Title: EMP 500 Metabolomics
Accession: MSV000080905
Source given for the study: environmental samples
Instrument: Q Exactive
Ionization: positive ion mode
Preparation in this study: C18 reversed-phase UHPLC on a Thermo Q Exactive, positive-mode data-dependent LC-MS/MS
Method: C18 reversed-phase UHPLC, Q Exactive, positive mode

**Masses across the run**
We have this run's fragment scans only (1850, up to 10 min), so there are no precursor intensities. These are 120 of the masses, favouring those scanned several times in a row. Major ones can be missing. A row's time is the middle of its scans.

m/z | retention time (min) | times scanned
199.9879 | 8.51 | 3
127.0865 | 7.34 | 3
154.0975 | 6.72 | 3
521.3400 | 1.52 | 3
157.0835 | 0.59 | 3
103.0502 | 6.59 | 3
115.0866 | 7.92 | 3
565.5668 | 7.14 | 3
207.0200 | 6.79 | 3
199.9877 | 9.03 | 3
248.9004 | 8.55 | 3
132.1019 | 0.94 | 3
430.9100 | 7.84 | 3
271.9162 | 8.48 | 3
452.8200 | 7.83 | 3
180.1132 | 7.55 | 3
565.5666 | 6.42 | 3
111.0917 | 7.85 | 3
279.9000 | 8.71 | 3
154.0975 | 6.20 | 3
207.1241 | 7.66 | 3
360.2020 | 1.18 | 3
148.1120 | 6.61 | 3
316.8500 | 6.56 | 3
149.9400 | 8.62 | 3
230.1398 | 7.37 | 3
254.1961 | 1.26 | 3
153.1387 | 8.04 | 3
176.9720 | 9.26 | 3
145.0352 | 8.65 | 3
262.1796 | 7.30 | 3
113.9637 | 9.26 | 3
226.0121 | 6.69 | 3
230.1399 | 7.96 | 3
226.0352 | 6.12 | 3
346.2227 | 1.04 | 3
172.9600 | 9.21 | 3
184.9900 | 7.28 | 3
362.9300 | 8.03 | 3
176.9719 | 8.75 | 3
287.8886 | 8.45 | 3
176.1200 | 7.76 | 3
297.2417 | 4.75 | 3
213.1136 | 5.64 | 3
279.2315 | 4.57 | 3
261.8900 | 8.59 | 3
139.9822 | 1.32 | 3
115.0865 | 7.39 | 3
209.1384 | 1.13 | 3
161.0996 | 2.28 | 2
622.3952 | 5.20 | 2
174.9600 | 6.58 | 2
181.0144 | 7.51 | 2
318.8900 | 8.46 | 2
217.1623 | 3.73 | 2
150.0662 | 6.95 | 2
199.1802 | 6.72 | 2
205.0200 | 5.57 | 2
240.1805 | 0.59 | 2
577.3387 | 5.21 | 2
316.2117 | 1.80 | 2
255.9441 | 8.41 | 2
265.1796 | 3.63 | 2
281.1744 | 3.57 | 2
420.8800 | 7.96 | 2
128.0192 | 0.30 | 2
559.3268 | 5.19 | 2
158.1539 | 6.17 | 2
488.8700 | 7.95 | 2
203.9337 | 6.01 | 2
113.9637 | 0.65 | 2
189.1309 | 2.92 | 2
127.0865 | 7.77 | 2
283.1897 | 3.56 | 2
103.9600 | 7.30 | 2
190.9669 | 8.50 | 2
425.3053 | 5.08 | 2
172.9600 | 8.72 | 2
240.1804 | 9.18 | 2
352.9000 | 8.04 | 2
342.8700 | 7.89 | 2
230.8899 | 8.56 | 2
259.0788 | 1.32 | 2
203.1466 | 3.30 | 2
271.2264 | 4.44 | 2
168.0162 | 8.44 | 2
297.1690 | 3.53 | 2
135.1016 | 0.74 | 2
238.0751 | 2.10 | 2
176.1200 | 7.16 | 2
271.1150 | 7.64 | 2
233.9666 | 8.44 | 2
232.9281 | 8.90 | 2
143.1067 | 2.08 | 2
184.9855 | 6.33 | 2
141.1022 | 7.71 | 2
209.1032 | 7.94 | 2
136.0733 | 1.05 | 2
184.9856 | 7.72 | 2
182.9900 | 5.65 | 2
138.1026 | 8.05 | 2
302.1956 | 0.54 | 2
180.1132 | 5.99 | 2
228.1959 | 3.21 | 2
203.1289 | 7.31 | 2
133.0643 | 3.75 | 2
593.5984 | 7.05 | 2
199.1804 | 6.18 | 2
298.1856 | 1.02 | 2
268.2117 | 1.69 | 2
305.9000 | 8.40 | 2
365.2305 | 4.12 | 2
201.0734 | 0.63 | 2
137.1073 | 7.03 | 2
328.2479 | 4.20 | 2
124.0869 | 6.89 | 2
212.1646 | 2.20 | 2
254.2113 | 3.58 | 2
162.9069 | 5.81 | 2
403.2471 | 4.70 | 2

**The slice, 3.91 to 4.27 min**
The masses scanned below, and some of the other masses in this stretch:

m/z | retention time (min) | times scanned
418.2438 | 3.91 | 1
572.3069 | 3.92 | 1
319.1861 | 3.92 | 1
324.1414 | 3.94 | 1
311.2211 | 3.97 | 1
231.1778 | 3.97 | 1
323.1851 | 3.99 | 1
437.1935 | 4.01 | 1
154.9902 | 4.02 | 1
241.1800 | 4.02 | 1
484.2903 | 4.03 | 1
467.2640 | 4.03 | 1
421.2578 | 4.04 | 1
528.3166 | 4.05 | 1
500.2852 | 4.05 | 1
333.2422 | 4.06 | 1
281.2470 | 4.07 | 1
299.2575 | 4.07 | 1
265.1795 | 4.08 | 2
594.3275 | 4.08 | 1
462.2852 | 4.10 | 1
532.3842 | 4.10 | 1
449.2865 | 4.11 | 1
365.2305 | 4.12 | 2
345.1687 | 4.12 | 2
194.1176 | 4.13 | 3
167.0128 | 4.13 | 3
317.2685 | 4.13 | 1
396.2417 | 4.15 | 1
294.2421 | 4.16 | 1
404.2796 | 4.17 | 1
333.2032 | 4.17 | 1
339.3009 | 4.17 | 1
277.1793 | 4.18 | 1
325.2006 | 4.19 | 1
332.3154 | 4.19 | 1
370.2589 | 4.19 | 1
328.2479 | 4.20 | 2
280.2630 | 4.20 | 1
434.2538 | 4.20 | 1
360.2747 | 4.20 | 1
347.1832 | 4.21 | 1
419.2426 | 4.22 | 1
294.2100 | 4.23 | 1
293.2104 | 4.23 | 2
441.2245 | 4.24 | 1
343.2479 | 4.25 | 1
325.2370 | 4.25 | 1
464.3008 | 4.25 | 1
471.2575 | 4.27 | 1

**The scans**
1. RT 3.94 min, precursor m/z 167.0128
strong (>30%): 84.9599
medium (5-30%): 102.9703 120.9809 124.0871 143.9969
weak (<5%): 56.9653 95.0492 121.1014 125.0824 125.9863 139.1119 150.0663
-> Likely inorganic or metal-containing ion. (p = 0.80)

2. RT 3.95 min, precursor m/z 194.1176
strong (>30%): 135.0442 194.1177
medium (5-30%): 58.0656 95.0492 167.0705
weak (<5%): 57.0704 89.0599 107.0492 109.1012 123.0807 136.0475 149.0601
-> Likely formula C11H16NO2 ([M]+, ion C11H16NO2+). (p = 0.86).
Candidates for C11H16NO2 [M]+, with the chance of each:
(4-carboxyphenyl)methyl-trimethylazanium, C[N+](C)(C)Cc1ccc(C(=O)O)cc1, p=0.57
(3-carboxyphenyl)methyl-trimethylazanium, C[N+](C)(C)Cc1cccc(C(=O)O)c1, p=0.06
other, p=0.37
Annotated peaks:
58.0656: C3H8N+ (loss of C8H8O2)
95.0492: C6H7O+ (loss of C5H9NO)
107.0492: C7H7O+ (loss of C4H9NO)
135.0442: C8H7O2+ (loss of C3H9N)
194.1177: C11H16NO2+ precursor

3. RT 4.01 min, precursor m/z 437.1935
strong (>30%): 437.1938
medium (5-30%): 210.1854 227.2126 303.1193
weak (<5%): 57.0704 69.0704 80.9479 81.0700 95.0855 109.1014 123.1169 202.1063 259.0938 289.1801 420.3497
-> Ion formula probably C24H30NaO6+. A better scan would help confirm this.

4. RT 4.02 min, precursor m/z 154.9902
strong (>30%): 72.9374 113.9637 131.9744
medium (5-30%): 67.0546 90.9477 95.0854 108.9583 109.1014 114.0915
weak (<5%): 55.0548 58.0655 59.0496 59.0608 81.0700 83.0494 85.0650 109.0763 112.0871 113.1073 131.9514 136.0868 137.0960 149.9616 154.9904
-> Likely inorganic or metal-containing ion. (p = 0.80)

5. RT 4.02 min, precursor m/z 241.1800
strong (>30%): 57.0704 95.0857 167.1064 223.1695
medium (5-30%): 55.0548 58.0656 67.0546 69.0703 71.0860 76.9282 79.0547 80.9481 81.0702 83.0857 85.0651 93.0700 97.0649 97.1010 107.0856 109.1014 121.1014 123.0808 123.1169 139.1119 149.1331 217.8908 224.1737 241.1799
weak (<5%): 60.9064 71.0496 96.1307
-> Likely formula C14H24O3 ([M+H]+, ion C14H25O3+). (p = 0.93).
Annotated peaks:
55.0548: C4H7+ (loss of C10H18O3)
57.0704: C4H9+ (loss of C10H16O3)
67.0546: C5H7+ (loss of C9H18O3)
69.0703: C5H9+ (loss of C9H16O3)
71.0496: C4H7O+ (loss of C10H18O2)
71.0860: C5H11+ (loss of C9H14O3)
79.0547: C6H7+ (loss of C8H18O3)
81.0702: C6H9+ (loss of C8H16O3)
83.0857: C6H11+ (loss of C8H14O3)
85.0651: C5H9O+ (loss of C9H16O2)
93.0700: C7H9+ (loss of C7H16O3)
95.0857: C7H11+ (loss of C7H14O3)
97.0649: C6H9O+ (loss of C8H16O2)
97.1010: C7H13+ (loss of C7H12O3)
107.0856: C8H11+ (loss of C6H14O3)
109.1014: C8H13+ (loss of C6H12O3)
121.1014: C9H13+ (loss of C5H12O3)
123.0808: C8H11O+ (loss of C6H14O2)
123.1169: C9H15+ (loss of C5H10O3)
139.1119: C9H15O+ (loss of C5H10O2)
149.1331: C11H17+ (loss of C3H8O3)
167.1064: C10H15O2+ (loss of C4H10O)
223.1695: C14H23O2+ (loss of H2O)
241.1799: C14H25O3+ precursor

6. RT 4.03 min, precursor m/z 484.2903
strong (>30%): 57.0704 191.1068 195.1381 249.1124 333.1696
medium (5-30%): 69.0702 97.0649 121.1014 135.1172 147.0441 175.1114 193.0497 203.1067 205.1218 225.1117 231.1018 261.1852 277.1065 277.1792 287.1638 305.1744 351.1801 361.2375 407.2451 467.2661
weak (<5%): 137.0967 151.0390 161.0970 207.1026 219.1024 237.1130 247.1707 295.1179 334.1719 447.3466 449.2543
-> Likely formula C25H38O8 ([M+NH4]+, ion C25H42NO8+). (p = 0.98).
Annotated peaks:
57.0704: C4H9+
69.0702: C5H9+
97.0649: C6H9O+
121.1014: C9H13+
135.1172: C10H15+
147.0441: C9H7O2+
151.0390: C8H7O3+
161.0970: C11H13O+
175.1114: C12H15O+
191.1068: C12H15O2+
193.0497: C10H9O4+
195.1381: C12H19O2+
203.1067: C13H15O2+
205.1218: C13H17O2+
207.1026: C12H15O3+
219.1024: C13H15O3+
225.1117: C12H17O4+
231.1018: C14H15O3+
237.1130: C13H17O4+
249.1124: C14H17O4+
261.1852: C17H25O2+
277.1792: C17H25O3+
295.1179: C15H19O6+ (loss of C10H23NO2)
305.1744: C18H25O4+ (loss of C7H17NO4)
351.1801: C19H27O6+ (loss of C6H15NO2)
361.2375: C22H33O4+ (loss of C3H9NO4)
407.2451: C23H35O6+ (loss of C2H7NO2)
449.2543: C25H37O7+ (loss of H2O + NH3)
467.2661: C25H39O8+ (loss of NH3)

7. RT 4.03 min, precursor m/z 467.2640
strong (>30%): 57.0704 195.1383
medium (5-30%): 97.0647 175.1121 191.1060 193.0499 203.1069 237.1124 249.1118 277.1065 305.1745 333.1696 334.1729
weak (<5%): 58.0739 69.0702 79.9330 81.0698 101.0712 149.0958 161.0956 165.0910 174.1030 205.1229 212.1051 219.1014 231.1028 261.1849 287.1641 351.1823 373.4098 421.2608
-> Elutes with scan 6, and together they fit one molecule, C25H38O8, as [M+NH4]+ there and [M+H]+ here. The ion is then C25H39O8+.
Annotated peaks:
57.0704: C4H9+
69.0702: C5H9+
97.0647: C6H9O+
149.0958: C10H13O+
175.1121: C12H15O+
191.1060: C12H15O2+
193.0499: C10H9O4+
195.1383: C12H19O2+
203.1069: C13H15O2+
219.1014: C13H15O3+
231.1028: C14H15O3+
237.1124: C13H17O4+
249.1118: C14H17O4+
261.1849: C17H25O2+
277.1065: C15H17O5+ (loss of C10H22O3)
287.1641: C18H23O3+ (loss of C7H16O5)
305.1745: C18H25O4+ (loss of C7H14O4)
333.1696: C19H25O5+ (loss of C6H14O3)
351.1823: C19H27O6+ (loss of C6H12O2)
421.2608: C24H37O6+ (loss of CH2O2)

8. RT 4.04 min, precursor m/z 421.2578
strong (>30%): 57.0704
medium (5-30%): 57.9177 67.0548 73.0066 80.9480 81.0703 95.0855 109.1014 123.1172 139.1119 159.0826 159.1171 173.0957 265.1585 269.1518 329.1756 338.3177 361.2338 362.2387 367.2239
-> Ion formula probably C24H37O6+. (p = 0.63).
Annotated peaks:
57.0704: C4H9+
67.0548: C5H7+
81.0703: C6H9+
95.0855: C7H11+
109.1014: C8H13+
123.1172: C9H15+
139.1119: C9H15O+
159.1171: C12H15+
173.0957: C12H13O+

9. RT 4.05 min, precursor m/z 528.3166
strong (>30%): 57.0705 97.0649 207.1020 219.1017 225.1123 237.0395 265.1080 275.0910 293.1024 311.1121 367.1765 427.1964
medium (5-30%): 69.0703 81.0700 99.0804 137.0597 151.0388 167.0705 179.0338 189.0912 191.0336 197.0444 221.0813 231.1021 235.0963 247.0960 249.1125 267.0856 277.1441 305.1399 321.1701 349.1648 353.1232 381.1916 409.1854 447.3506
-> Likely formula C27H42O9 ([M+NH4]+, ion C27H46NO9+). (p = 0.82).
Annotated peaks:
57.0705: C4H9+
69.0703: C5H9+
81.0700: C6H9+
97.0649: C6H9O+
99.0804: C6H11O+
137.0597: C8H9O2+
151.0388: C8H7O3+
167.0705: C9H11O3+
179.0338: C9H7O4+
189.0912: C12H13O2+
191.0336: C10H7O4+
197.0444: C9H9O5+
207.1020: C12H15O3+
219.1017: C13H15O3+
221.0813: C12H13O4+
225.1123: C12H17O4+
231.1021: C14H15O3+
235.0963: C13H15O4+
237.0395: C11H9O6+
247.0960: C14H15O4+
249.1125: C14H17O4+
265.1080: C14H17O5+
267.0856: C13H15O6+
275.0910: C15H15O5+
277.1441: C16H21O4+
311.1121: C15H19O7+
321.1701: C18H25O5+
367.1765: C19H27O7+ (loss of C8H19NO2)
381.1916: C20H29O7+ (loss of C7H17NO2)
427.1964: C21H31O9+ (loss of C6H15N)

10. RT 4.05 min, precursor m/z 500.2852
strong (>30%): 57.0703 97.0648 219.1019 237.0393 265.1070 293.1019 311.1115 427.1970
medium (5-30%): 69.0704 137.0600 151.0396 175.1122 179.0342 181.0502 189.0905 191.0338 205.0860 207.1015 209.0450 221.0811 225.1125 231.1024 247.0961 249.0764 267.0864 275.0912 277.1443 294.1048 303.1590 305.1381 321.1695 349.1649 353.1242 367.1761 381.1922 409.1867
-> Ion formula probably C25H42NO9+. Another ion of the same compound would help confirm this. (p = 0.59).
Annotated peaks:
57.0703: C4H9+
69.0704: C5H9+
97.0648: C6H9O+
137.0600: C8H9O2+
151.0396: C8H7O3+
175.1122: C12H15O+
179.0342: C9H7O4+
181.0502: C9H9O4+
189.0905: C12H13O2+
191.0338: C10H7O4+
205.0860: C12H13O3+
207.1015: C12H15O3+
209.0450: C10H9O5+
219.1019: C13H15O3+
221.0811: C12H13O4+
225.1125: C12H17O4+
231.1024: C14H15O3+
237.0393: C11H9O6+
247.0961: C14H15O4+
249.0764: C13H13O5+
265.1070: C14H17O5+
267.0864: C13H15O6+
275.0912: C15H15O5+
277.1443: C16H21O4+
311.1115: C15H19O7+ (loss of C10H23NO2)
321.1695: C18H25O5+ (loss of C7H17NO4)
367.1761: C19H27O7+ (loss of C6H15NO2)
381.1922: C20H29O7+ (loss of C5H13NO2)
427.1970: C21H31O9+ (loss of C4H11N)

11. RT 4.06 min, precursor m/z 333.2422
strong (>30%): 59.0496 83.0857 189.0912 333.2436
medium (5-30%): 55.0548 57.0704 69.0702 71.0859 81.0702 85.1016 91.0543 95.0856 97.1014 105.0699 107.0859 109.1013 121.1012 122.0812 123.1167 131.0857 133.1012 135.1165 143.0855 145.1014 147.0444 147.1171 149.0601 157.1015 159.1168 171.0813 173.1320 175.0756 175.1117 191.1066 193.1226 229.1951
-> Composition C21H33O3+; not identified further. (p = 1.00).
Annotated peaks:
55.0548: C4H7+
57.0704: C4H9+
59.0496: C3H7O+
69.0702: C5H9+
71.0859: C5H11+
81.0702: C6H9+
83.0857: C6H11+
85.1016: C6H13+
91.0543: C7H7+
95.0856: C7H11+
97.1014: C7H13+
105.0699: C8H9+
107.0859: C8H11+
109.1013: C8H13+
121.1012: C9H13+
123.1167: C9H15+
131.0857: C10H11+
133.1012: C10H13+
135.1165: C10H15+ (loss of C11H18O3)
143.0855: C11H11+ (loss of C10H22O3)
145.1014: C11H13+ (loss of C10H20O3)
147.0444: C9H7O2+ (loss of C12H26O)
147.1171: C11H15+ (loss of C10H18O3)
149.0601: C9H9O2+ (loss of C12H24O)
157.1015: C12H13+ (loss of C9H20O3)
159.1168: C12H15+ (loss of C9H18O3)
171.0813: C12H11O+
173.1320: C13H17+ (loss of C8H16O3)
175.0756: C11H11O2+ (loss of C10H22O)
175.1117: C12H15O+ (loss of C9H18O2)
189.0912: C12H13O2+ (loss of C9H20O)
191.1066: C12H15O2+ (loss of C9H18O)
193.1226: C12H17O2+ (loss of C9H16O)
229.1951: C17H25+ (loss of C4H8O3)
333.2436: C21H33O3+ precursor

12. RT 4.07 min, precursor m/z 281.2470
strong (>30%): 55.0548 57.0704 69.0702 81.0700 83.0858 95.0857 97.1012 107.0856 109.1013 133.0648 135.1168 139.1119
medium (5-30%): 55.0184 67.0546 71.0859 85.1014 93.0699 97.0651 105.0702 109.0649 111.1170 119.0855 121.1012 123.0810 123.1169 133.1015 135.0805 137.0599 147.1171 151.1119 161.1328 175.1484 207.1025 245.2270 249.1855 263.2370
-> Composition C18H33O2+; not identified further. (p = 1.00).
Annotated peaks:
55.0184: C3H3O+
55.0548: C4H7+
57.0704: C4H9+
67.0546: C5H7+
69.0702: C5H9+
71.0859: C5H11+
81.0700: C6H9+
83.0858: C6H11+ (loss of C12H22O2)
85.1014: C6H13+ (loss of C12H20O2)
93.0699: C7H9+ (loss of C11H24O2)
95.0857: C7H11+ (loss of C11H22O2)
97.0651: C6H9O+ (loss of C12H24O)
97.1012: C7H13+ (loss of C11H20O2)
105.0702: C8H9+
107.0856: C8H11+ (loss of C10H22O2)
109.0649: C7H9O+ (loss of C11H24O)
109.1013: C8H13+ (loss of C10H20O2)
111.1170: C8H15+ (loss of C10H18O2)
119.0855: C9H11+
121.1012: C9H13+ (loss of C9H20O2)
123.0810: C8H11O+ (loss of C10H22O)
123.1169: C9H15+ (loss of C9H18O2)
133.1015: C10H13+
135.0805: C9H11O+
135.1168: C10H15+ (loss of C8H18O2)
139.1119: C9H15O+ (loss of C9H18O)
147.1171: C11H15+
151.1119: C10H15O+ (loss of C8H18O)
245.2270: C18H29+ (loss of 2 H2O)
263.2370: C18H31O+ (loss of H2O)

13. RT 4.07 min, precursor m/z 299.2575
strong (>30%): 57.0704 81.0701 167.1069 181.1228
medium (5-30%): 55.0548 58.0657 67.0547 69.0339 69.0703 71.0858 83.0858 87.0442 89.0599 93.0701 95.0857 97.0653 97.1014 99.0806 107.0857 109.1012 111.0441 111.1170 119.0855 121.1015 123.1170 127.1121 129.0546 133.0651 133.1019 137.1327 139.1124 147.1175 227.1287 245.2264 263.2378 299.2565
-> Likely formula C18H34O3 ([M+H]+, ion C18H35O3+). (p = 0.84).
Annotated peaks:
55.0548: C4H7+
57.0704: C4H9+
67.0547: C5H7+
69.0339: C4H5O+
69.0703: C5H9+
71.0858: C5H11+
81.0701: C6H9+
83.0858: C6H11+
87.0442: C4H7O2+
93.0701: C7H9+
95.0857: C7H11+
97.0653: C6H9O+
97.1014: C7H13+
99.0806: C6H11O+
107.0857: C8H11+
109.1012: C8H13+ (loss of C10H22O3)
111.0441: C6H7O2+
111.1170: C8H15+ (loss of C10H20O3)
119.0855: C9H11+
121.1015: C9H13+
123.1170: C9H15+ (loss of C9H20O3)
127.1121: C8H15O+ (loss of C10H20O2)
129.0546: C6H9O3+ (loss of C12H26)
133.1019: C10H13+
137.1327: C10H17+ (loss of C8H18O3)
139.1124: C9H15O+ (loss of C9H20O2)
147.1175: C11H15+
245.2264: C18H29+ (loss of 3 H2O)
263.2378: C18H31O+ (loss of 2 H2O)
299.2565: C18H35O3+ precursor

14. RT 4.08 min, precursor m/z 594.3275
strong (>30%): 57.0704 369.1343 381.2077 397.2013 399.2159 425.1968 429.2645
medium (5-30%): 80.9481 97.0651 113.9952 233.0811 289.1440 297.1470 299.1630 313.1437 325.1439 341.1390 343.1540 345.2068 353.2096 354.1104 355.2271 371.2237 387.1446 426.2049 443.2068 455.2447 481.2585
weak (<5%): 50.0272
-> Fragments with one fitting formula: 97.0651 C6H9O+, 57.0704 C4H9+.

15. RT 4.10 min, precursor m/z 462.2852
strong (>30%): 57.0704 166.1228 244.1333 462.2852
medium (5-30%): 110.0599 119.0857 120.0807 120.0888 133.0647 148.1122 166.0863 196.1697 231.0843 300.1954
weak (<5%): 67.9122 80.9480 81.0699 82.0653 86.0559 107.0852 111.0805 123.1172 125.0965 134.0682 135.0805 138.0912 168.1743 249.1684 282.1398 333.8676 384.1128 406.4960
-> Composition C26H40NO6+; not identified further. (p = 0.97).
Annotated peaks:
57.0704: C4H9+
82.0653: C5H8N+
107.0852: C8H11+
110.0599: C6H8NO+
111.0805: C7H11O+
119.0857: C9H11+
120.0807: C8H10N+
133.0647: C9H9O+
135.0805: C9H11O+
138.0912: C8H12NO+
148.1122: C10H14N+
166.0863: C9H12NO2+
166.1228: C10H16NO+
168.1743: C11H22N+
196.1697: C12H22NO+
244.1333: C15H18NO2+
300.1954: C19H26NO2+ (loss of C7H14O4)
462.2852: C26H40NO6+ precursor

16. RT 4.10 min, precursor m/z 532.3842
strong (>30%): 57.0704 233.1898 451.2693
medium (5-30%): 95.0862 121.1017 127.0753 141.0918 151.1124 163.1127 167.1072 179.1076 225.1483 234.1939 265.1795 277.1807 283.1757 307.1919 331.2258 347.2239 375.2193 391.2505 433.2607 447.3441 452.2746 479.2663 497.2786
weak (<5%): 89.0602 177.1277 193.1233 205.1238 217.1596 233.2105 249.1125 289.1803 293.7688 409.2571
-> [M+NH4]+ of C28H50O8, probably CC(C)(C)CC(C)(C)c1ccc(OCCOCCOCCOCCOCCOCCOCCO)cc1. (p = 0.71). Likely class: Benzene and substituted derivatives.
Candidates for C28H50O8 [M+NH4]+, with the chance of each:
CC(C)(C)CC(C)(C)c1ccc(OCCOCCOCCOCCOCCOCCOCCO)cc1, p=0.71
other, p=0.29
Annotated peaks:
57.0704: C4H9+ (*C(C)(C)C)
95.0862: C7H11+
121.1017: C9H13+
127.0753: C7H11O2+
141.0918: C8H13O2+
151.1124: C10H15O+
163.1127: C11H15O+
167.1072: C10H15O2+
177.1277: C12H17O+
179.1076: C11H15O2+
193.1233: C12H17O2+
217.1596: C15H21O+
225.1483: C13H21O3+
233.1898: C16H25O+ (*CCOc1ccc(C(C)(C)CC(C)(C)C)cc1)
233.2105: C13H29O3+
249.1125: C14H17O4+
265.1795: C16H25O3+
277.1807: C17H25O3+
283.1757: C12H27O7+ (*OCCOCCOCCOCCOCCOCCO)
289.1803: C18H25O3+

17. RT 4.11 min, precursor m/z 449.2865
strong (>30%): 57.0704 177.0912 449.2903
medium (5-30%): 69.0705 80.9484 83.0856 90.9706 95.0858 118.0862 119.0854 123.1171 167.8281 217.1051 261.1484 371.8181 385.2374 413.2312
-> Ion formula probably C24H42NaO6+. Another ion of the same compound would help confirm this. (p = 0.54).
Annotated peaks:
57.0704: C4H9+
69.0705: C5H9+
83.0856: C6H11+
95.0858: C7H11+
119.0854: C9H11+
123.1171: C9H15+
177.0912: C11H13O2+
217.1051: C8H18NaO5+
449.2903: C24H42NaO6+ precursor

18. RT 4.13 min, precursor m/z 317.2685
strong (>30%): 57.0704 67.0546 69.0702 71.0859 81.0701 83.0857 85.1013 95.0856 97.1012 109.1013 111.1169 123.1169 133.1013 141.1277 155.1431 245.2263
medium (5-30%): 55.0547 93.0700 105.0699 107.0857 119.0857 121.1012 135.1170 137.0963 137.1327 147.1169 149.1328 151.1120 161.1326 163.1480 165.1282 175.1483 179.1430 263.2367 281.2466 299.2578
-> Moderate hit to 9,10-Dihydroxystearic acid, CCCCCCCCC(O)C(O)CCCCCCCC(=O)O; C18H36O4 as [M+H]+. The formula is firmer than the structure. Chain isomers are possible. Compound class: Lipids and lipid-like molecules / Fatty Acyls.
Annotated peaks:
55.0547: C4H7+
57.0704: C4H9+
67.0546: C5H7+
69.0702: C5H9+
71.0859: C5H11+
81.0701: C6H9+
83.0857: C6H11+
95.0856: C7H11+
97.1012: C7H13+
109.1013: C8H13+
263.2367: C18H31O+ (loss of 3 H2O)

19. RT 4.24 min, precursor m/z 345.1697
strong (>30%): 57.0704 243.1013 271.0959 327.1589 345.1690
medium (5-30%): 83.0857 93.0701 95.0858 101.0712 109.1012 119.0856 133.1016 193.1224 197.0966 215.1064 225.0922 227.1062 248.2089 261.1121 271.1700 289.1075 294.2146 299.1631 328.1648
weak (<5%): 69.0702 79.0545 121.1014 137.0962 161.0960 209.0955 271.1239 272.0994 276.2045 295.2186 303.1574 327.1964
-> Composition C20H25O5+; not identified further. (p = 1.00).
Annotated peaks:
57.0704: C4H9+
79.0545: C6H7+
83.0857: C6H11+
93.0701: C7H9+
95.0858: C7H11+
109.1012: C8H13+
119.0856: C9H11+
133.1016: C10H13+
161.0960: C11H13O+ (loss of C9H12O4)
193.1224: C12H17O2+ (loss of C8H8O3)
197.0966: C14H13O+ (loss of C6H12O4)
215.1064: C14H15O2+ (loss of C6H10O3)
225.0922: C15H13O2+ (loss of C5H12O3)
227.1062: C15H15O2+ (loss of C5H10O3)
243.1013: C15H15O3+ (loss of C5H10O2)
261.1121: C15H17O4+ (loss of C5H8O)
271.0959: C16H15O4+ (loss of C4H10O)
271.1700: C18H23O2+ (loss of C2H2O3)
289.1075: C16H17O5+ (loss of C4H8)
299.1631: C19H23O3+ (loss of CH2O2)
327.1589: C20H23O4+ (loss of H2O)
345.1690: C20H25O5+ precursor

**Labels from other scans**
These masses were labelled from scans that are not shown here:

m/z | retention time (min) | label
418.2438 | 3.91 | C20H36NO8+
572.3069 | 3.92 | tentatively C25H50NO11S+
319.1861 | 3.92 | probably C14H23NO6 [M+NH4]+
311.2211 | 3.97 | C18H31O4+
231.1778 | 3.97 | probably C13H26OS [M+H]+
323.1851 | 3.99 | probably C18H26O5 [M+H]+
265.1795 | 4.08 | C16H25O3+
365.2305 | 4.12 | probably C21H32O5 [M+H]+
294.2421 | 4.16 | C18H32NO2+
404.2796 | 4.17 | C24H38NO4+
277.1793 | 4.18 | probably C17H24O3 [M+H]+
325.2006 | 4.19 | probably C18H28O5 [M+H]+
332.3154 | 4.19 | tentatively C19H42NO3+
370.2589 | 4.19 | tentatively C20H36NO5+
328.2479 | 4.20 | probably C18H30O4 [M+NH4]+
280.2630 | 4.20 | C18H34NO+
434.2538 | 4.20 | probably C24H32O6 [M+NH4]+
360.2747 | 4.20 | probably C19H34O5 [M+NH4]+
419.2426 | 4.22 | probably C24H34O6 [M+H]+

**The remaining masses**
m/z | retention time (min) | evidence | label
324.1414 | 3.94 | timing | probably [M+Na]+ of the molecule that gives 319.1861 (C14H23NO6)
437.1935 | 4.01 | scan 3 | tentatively C24H30NaO6+
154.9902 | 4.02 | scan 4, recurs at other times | probably an inorganic or metal-containing ion (perhaps background, or a peak's tail)
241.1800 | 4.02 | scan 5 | probably C14H24O3 [M+H]+
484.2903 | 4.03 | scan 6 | probably C25H38O8 [M+NH4]+
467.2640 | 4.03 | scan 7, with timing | probably [M+H]+ of the molecule that gives 484.2903 (C25H38O8)
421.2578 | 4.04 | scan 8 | tentatively C24H37O6+
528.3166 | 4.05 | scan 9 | probably C27H42O9 [M+NH4]+
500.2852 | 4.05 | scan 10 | tentatively C25H42NO9+
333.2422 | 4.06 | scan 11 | C21H33O3+
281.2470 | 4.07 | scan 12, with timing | probably [M+H-2H2O]+ of the molecule that gives 317.2685 (tentatively 9,10-Dihydroxystearic acid or an isomer)
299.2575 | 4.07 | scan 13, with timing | probably [M+H-H2O]+ of the molecule that gives 317.2685 (tentatively 9,10-Dihydroxystearic acid or an isomer)
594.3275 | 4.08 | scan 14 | unknown
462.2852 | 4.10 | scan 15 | C26H40NO6+
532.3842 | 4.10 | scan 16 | likely CC(C)(C)CC(C)(C)c1ccc(OCCOCCOCCOCCOCCOCCOCCO)cc1, C28H50O8 [M+NH4]+, usually a lab contaminant
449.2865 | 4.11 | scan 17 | tentatively C24H42NaO6+
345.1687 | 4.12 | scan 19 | C20H25O5+
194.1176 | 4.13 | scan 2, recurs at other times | probably C11H16NO2 [M]+ (perhaps background, or a peak's tail)
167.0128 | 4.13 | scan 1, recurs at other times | probably an inorganic or metal-containing ion (perhaps background, or a peak's tail)
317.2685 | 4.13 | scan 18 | tentatively 9,10-Dihydroxystearic acid or an isomer, C18H36O4 [M+H]+
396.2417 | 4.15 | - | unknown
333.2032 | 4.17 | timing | probably [M+Na]+ of the molecule that gives 328.2479 (C18H30O4)
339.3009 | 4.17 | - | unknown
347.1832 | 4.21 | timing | probably [M+Na]+ of the molecule that gives 325.2006 (C18H28O5)
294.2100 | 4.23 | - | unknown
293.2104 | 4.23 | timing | probably [M+H-H2O]+ of the molecule that gives 328.2479 (C18H30O4)
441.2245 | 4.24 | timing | probably [M+Na]+ of the molecule that gives 419.2426 (C24H34O6)
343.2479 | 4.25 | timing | probably [M+H]+ of the molecule that gives 360.2747 (C19H34O5)
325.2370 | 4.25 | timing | probably [M+H-H2O]+ of the molecule that gives 360.2747 (C19H34O5)
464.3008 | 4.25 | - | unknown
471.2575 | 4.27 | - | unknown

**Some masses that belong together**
- At 3.92 min, 2 masses probably come from one molecule, C14H23NO6: 319.1861 [M+NH4]+ and 324.1414 [M+Na]+.
- At 4.03 min, 2 masses probably come from one molecule, C25H38O8: 484.2903 [M+NH4]+ and 467.2640 [M+H]+.
- At 4.13 min, 3 masses probably come from one molecule, tentatively 9,10-Dihydroxystearic acid or an isomer (C18H36O4): 317.2685 [M+H]+, 299.2575 [M+H-H2O]+ and 281.2470 [M+H-2H2O]+.
- At 4.19 min, 2 masses probably come from one molecule, C18H28O5: 325.2006 [M+H]+ and 347.1832 [M+Na]+.
- At 4.20 min, 3 masses probably come from one molecule, C18H30O4: 328.2479 [M+NH4]+, 333.2032 [M+Na]+ and 293.2104 [M+H-H2O]+.
- At 4.20 min, 3 masses probably come from one molecule, C19H34O5: 360.2747 [M+NH4]+, 343.2479 [M+H]+ and 325.2370 [M+H-H2O]+.
- At 4.22 min, 2 masses probably come from one molecule, C24H34O6: 419.2426 [M+H]+ and 441.2245 [M+Na]+.